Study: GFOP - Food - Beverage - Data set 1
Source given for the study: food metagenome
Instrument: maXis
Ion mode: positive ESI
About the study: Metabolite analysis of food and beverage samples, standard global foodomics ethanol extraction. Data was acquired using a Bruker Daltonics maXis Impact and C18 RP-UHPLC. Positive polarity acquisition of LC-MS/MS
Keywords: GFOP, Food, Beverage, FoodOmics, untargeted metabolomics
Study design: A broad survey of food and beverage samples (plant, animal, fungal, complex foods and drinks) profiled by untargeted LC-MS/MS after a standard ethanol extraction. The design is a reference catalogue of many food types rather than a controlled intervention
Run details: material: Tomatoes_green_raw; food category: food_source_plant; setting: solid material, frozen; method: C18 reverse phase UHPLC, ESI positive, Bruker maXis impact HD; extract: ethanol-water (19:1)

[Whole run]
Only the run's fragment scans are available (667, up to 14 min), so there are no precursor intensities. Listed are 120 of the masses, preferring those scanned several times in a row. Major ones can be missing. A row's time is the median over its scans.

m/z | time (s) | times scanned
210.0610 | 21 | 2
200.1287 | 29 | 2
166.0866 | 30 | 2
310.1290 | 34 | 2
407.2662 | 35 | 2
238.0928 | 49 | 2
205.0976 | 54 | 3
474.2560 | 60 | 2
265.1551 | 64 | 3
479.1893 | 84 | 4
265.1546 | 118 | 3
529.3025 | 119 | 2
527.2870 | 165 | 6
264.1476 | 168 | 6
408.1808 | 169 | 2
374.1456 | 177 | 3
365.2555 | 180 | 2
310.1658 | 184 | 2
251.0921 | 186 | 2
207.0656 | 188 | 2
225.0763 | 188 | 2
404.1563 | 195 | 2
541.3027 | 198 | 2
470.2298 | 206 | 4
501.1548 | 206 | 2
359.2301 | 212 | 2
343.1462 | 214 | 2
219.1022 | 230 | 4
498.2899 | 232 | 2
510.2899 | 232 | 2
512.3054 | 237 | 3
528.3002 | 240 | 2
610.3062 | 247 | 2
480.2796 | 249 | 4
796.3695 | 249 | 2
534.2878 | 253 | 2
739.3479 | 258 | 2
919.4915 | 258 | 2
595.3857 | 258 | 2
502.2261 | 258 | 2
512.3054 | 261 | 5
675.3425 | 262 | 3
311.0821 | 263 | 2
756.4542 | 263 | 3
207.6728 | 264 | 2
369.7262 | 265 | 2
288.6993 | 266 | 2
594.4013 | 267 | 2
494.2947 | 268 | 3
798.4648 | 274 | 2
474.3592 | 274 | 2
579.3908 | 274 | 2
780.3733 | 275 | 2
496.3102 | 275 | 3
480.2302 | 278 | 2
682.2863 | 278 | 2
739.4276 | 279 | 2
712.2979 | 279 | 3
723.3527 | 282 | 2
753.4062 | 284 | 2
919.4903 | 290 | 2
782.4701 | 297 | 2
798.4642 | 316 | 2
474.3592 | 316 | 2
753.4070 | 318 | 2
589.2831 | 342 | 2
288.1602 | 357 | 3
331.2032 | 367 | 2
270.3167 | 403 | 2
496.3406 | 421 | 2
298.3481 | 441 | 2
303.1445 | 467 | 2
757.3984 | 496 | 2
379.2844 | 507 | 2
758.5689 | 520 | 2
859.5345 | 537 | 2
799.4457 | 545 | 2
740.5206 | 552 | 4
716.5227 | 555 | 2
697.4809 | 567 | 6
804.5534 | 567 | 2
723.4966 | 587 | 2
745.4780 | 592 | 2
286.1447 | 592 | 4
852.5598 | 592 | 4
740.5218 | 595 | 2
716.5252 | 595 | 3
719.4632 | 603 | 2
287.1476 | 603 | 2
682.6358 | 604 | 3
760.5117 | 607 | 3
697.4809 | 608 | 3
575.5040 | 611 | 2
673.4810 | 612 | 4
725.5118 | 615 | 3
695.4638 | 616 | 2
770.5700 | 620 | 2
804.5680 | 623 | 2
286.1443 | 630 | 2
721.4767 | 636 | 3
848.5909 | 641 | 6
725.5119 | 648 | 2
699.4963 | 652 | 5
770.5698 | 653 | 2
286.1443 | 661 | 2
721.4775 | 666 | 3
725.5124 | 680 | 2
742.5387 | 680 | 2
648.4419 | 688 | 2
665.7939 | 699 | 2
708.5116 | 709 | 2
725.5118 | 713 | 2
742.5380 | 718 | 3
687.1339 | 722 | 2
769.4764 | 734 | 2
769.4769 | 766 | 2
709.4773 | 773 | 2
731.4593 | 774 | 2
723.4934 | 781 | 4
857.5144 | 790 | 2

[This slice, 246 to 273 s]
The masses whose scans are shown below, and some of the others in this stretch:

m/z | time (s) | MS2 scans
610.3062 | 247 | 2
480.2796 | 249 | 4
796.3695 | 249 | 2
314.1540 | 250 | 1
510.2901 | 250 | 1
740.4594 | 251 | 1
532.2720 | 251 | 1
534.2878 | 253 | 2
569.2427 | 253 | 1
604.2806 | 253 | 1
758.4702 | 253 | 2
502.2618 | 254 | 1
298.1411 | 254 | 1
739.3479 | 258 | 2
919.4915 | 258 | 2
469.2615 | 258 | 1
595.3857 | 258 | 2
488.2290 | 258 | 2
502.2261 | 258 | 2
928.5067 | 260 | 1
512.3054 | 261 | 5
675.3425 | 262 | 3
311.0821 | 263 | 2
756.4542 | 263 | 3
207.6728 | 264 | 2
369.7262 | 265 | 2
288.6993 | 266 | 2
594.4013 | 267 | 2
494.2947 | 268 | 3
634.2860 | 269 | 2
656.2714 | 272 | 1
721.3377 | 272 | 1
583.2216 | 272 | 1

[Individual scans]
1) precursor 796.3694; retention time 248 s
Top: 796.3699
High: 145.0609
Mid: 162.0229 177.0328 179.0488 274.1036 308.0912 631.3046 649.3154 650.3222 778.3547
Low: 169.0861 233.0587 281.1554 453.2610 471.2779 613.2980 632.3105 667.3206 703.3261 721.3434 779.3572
Fragments with one fitting formula: 145.0609 C5H9N2O3+.

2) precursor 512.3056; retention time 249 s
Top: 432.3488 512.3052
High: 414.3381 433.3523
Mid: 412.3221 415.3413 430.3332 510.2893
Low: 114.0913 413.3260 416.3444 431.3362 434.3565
C27H46NO6S+; most likely C27H45NO6S as [M+H]+. No structure assigned. (p = 0.82). Likely class: Steroids and steroid derivatives.
Peaks: 512.3052 precursor | 432.3488 C27H46NO3+ (loss of SO3) | 430.3332 C27H44NO3+ (loss of H2O3S) | 414.3381 C27H44NO2+ (loss of H2O4S) | 412.3221 C27H42NO2+

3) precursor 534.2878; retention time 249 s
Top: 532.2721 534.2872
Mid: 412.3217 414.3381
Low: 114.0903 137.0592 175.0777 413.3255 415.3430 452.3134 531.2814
Ion formula C27H45NNaO6S+; adduct and structure open. This ion alone may not settle the call.

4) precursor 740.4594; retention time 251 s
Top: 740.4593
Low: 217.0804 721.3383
Best ion formula, uncertain: C35H62N7O10+. A better scan would help confirm this.

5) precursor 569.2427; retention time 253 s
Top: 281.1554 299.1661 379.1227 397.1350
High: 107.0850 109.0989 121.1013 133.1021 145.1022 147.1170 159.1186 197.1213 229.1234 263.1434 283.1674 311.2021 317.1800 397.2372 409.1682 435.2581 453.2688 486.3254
Best ion formula, uncertain: C28H41O10S+.

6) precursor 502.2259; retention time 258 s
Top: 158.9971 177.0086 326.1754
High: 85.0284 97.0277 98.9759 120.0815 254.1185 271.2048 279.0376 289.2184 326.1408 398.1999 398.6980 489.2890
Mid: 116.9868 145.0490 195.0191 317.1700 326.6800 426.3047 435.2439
Fragments with one fitting formula: 85.0284 C4H5O2+.

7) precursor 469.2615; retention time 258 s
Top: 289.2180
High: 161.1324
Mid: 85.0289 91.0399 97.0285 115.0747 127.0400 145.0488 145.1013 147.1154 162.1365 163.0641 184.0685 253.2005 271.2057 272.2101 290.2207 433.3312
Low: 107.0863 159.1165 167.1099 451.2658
Fragments with one fitting formula: 161.1324 C12H17+, 145.1013 C11H13+, 97.0285 C5H5O2+, 85.0289 C4H5O2+.

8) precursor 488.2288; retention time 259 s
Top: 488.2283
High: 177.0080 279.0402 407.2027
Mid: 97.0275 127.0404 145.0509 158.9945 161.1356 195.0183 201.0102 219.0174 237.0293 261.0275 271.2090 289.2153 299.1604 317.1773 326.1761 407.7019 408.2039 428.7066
Mass differences fit C6H10O5 to 326.1761. Fragments with one fitting formula: 145.0509 C7H5N4+.

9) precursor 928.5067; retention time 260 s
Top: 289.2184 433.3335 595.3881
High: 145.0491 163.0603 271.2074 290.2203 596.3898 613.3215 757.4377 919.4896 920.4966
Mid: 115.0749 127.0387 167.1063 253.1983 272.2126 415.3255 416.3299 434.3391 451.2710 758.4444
Best ion formula, uncertain: C45H68N9O12+. The selected precursor is its M+2 isotope peak. (p = 0.56)

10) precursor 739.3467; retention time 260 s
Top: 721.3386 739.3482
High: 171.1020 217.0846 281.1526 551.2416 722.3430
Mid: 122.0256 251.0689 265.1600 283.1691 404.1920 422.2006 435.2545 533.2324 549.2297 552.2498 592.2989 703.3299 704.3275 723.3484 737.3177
Fragments with one fitting formula: 171.1020 C9H15O3+.

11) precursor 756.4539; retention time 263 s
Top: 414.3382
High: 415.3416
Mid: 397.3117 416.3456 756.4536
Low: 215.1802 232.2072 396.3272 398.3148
C39H66NO13+; most likely C39H65NO13 as [M+H]+. No structure assigned. (p = 0.85). Likely class: Steroids and steroid derivatives.
Peaks: 756.4536 precursor | 414.3382 C27H44NO2+ | 397.3117 C27H41O2+

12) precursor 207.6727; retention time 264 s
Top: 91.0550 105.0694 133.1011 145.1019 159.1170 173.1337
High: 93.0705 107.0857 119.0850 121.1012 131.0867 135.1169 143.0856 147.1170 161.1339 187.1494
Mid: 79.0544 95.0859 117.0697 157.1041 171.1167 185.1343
Unknown.

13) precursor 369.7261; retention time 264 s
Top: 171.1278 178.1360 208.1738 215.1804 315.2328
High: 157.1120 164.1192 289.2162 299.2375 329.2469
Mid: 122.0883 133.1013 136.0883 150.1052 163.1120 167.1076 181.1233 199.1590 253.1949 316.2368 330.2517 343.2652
Fragments with one fitting formula: 163.1120 C11H15O+, 133.1013 C10H13+.

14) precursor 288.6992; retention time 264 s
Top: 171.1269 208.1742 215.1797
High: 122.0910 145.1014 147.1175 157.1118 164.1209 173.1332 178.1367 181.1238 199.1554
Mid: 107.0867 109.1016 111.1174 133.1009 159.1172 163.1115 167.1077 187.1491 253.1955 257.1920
Unknown.

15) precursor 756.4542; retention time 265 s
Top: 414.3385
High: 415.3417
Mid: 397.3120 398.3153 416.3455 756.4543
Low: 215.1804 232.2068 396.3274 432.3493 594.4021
C39H66NO13+; most likely C39H65NO13 as [M+H]+. No structure assigned. (p = 0.85). Likely class: Steroids and steroid derivatives.
Peaks: 756.4543 precursor | 414.3385 C27H44NO2+

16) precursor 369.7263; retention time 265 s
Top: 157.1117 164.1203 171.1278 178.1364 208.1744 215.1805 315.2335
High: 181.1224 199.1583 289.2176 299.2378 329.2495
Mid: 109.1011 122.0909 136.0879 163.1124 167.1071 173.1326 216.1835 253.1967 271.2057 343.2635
Fragments with one fitting formula: 167.1071 C10H15O2+, 163.1124 C11H15O+, 109.1011 C8H13+.

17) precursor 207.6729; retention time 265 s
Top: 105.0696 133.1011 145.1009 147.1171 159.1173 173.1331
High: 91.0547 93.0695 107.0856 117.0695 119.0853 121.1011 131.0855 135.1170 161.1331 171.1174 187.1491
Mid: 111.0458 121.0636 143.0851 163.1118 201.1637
No confident match or formula.

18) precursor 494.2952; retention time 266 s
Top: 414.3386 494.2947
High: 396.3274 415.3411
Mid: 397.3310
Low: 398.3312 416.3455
C27H44NO5S+; most likely C27H43NO5S as [M+H]+. No structure assigned.

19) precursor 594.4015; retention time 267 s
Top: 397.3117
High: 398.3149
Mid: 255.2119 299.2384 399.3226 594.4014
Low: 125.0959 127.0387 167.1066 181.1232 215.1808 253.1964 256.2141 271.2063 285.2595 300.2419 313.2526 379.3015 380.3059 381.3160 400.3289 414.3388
Best ion formula, uncertain: C33H56NO8+. (p = 0.90).
Peaks: 594.4014 precursor | 397.3117 C27H41O2+ (loss of C6H15NO6)

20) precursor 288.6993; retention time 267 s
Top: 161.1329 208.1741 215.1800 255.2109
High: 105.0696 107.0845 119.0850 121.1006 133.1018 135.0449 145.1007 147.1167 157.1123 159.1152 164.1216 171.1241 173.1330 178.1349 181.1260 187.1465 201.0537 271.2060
Not annotated.

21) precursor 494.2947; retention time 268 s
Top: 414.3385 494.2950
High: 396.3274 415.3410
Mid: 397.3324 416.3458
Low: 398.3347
C27H44NO5S+; most likely C27H43NO5S as [M+H]+. No structure assigned. (p = 0.81).
Peaks: 494.2950 precursor | 414.3385 C27H44NO2+ (loss of SO3) | 396.3274 C27H42NO+ (loss of H2O4S)

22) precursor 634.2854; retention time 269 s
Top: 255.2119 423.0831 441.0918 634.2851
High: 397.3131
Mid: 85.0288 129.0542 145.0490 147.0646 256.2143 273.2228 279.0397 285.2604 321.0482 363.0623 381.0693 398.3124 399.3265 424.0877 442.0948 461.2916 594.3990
Fragments with one fitting formula: 85.0288 C4H5O2+.

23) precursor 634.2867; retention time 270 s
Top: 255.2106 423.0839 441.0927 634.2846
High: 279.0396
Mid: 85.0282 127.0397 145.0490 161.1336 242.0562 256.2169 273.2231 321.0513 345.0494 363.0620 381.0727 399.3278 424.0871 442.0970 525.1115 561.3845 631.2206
Fragments with one fitting formula: 85.0282 C4H5O2+.

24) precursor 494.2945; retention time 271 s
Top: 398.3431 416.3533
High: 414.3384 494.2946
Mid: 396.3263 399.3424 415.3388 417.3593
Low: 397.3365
Best ion formula, uncertain: C27H44NO5S+. (p = 0.72).
Peaks: 494.2946 precursor | 414.3384 C27H44NO2+ (loss of SO3) | 398.3431 C27H44NO+ (loss of O4S) | 396.3263 C27H42NO+ (loss of H2O4S)

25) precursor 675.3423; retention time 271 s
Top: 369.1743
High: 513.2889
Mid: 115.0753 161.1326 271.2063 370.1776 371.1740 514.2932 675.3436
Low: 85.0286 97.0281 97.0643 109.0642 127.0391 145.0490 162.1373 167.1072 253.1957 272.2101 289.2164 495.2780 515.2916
Mass differences fit C6H10O5 to 513.2889. Fragments with one fitting formula: 161.1326 C12H17+, 115.0753 C6H11O2+.

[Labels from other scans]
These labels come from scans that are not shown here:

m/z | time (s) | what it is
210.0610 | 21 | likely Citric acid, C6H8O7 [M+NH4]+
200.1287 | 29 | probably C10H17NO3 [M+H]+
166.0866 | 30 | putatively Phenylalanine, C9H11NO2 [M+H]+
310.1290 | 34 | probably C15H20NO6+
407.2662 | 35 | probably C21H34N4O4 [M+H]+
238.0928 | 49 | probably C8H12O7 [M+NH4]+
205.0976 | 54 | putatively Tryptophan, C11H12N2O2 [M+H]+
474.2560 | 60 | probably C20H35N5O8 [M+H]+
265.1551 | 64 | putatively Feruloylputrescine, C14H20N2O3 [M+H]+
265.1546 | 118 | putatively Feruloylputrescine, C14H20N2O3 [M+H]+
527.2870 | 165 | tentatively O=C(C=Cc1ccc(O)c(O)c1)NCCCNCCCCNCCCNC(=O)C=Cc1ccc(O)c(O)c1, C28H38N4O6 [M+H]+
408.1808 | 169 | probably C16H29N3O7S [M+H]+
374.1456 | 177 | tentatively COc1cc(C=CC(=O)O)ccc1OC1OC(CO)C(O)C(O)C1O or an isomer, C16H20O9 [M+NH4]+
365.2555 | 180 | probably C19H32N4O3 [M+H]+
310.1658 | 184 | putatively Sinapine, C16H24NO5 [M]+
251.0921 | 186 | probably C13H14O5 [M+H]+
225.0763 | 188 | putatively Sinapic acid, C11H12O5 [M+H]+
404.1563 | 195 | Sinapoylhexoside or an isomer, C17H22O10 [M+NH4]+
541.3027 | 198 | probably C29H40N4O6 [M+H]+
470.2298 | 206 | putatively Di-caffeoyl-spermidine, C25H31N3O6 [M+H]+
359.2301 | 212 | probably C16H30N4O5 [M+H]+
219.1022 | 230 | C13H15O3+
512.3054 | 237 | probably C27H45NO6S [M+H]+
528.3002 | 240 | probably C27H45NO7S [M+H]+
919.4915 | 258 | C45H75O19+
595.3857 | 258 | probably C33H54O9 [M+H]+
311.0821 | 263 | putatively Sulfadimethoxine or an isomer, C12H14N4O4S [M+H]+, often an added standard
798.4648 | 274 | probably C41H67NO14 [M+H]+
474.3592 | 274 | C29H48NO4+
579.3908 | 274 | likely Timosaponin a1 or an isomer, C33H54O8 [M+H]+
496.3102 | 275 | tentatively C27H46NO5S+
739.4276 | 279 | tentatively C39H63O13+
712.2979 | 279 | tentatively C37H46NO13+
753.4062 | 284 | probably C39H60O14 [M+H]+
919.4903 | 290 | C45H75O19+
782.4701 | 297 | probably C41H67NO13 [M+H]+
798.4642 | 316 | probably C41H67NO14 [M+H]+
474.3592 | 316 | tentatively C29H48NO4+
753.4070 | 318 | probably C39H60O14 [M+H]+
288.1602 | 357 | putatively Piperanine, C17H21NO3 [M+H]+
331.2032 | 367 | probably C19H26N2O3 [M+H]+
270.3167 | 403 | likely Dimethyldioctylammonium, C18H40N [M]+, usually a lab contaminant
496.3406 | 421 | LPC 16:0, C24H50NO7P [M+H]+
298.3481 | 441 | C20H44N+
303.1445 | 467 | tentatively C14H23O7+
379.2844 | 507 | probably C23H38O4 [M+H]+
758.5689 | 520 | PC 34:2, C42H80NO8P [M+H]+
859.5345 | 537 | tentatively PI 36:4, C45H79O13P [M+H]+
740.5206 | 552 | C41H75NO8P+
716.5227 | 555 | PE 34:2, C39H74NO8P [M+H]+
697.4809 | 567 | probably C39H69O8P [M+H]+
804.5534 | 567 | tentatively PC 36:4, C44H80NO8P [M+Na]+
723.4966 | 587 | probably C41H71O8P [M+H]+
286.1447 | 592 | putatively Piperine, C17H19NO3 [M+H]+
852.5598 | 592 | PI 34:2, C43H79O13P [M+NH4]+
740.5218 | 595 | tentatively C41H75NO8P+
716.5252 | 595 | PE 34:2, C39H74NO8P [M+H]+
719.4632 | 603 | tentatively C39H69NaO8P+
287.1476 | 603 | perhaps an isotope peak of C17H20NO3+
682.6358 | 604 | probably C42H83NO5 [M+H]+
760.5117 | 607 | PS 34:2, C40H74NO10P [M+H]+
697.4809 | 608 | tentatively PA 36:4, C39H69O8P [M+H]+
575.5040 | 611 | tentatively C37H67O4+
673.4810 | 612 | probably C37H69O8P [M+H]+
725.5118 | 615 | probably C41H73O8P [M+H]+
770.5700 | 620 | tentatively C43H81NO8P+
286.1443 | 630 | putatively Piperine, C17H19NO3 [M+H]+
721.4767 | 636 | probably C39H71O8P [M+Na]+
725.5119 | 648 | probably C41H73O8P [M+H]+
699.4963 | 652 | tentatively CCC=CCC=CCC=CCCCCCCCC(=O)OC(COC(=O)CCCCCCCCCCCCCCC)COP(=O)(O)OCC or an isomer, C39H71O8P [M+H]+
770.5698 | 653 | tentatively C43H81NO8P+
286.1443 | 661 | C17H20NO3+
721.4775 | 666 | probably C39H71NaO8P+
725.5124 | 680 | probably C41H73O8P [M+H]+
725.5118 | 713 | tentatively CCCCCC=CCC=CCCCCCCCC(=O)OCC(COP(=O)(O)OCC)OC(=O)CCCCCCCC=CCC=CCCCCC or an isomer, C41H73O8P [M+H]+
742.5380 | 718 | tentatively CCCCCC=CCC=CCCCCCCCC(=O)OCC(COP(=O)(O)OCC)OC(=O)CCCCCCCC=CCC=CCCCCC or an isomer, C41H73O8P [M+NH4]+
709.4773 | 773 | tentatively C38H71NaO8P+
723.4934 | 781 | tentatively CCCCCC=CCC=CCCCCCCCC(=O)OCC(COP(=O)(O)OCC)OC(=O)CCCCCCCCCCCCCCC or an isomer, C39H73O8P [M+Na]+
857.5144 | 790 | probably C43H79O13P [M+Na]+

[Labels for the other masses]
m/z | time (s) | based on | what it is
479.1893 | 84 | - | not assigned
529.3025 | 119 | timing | probably [2M+H]+ of the molecule that gives 265.1546 (putatively Feruloylputrescine)
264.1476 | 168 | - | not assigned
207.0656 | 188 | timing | probably [M+H-H2O]+ of the molecule that gives 225.0763 (putatively Sinapic acid)
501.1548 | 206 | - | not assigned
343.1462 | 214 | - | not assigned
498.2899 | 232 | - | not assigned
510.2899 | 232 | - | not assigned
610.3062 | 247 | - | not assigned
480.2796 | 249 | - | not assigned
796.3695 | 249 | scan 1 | not assigned
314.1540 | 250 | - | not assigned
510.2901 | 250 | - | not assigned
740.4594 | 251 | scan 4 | tentatively C35H62N7O10+
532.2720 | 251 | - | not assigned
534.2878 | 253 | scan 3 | probably C27H45NNaO6S+
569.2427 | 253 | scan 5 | tentatively C28H41O10S+
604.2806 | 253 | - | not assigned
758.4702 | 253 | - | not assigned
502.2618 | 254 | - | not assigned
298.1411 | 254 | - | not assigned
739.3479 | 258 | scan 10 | not assigned
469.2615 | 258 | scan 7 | not assigned
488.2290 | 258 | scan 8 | not assigned
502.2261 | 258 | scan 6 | not assigned
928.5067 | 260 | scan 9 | perhaps an isotope peak of C45H68N9O12+
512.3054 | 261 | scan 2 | probably C27H45NO6S [M+H]+
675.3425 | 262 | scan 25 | not assigned
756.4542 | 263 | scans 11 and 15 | probably C39H65NO13 [M+H]+
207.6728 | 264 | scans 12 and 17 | not assigned
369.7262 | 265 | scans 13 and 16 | not assigned
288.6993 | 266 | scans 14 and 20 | not assigned
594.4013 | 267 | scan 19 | tentatively C33H56NO8+
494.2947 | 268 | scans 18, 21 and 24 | probably C27H43NO5S [M+H]+
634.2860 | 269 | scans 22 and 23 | not assigned
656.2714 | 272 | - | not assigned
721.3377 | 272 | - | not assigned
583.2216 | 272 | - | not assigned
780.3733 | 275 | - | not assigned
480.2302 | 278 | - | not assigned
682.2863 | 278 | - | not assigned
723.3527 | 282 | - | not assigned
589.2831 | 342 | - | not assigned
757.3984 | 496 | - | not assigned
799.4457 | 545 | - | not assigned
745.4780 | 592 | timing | probably [M+Na]+ of the molecule that gives 723.4966 (C41H71O8P)
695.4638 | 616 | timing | probably [M+Na]+ of the molecule that gives 673.4810 (C37H69O8P)
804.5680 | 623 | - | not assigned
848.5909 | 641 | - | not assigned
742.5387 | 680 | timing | probably [M+NH4]+ of the molecule that gives 725.5124 (C41H73O8P)
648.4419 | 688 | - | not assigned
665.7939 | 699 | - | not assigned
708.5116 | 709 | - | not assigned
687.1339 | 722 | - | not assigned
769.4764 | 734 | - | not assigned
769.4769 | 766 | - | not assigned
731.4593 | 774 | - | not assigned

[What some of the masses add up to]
- At 118 s, 2 masses probably come from one molecule, putatively Feruloylputrescine (C14H20N2O3): 265.1546 [M+H]+ and 529.3025 [2M+H]+.
- At 188 s, 2 masses probably come from one molecule, putatively Sinapic acid (C11H12O5): 225.0763 [M+H]+ and 207.0656 [M+H-H2O]+.
- At 587 s, 2 masses probably come from one molecule, C41H71O8P: 723.4966 [M+H]+ and 745.4780 [M+Na]+.
- At 612 s, 2 masses probably come from one molecule, C37H69O8P: 673.4810 [M+H]+ and 695.4638 [M+Na]+.
- At 680 s, 2 masses probably come from one molecule, C41H73O8P: 725.5124 [M+H]+ and 742.5387 [M+NH4]+.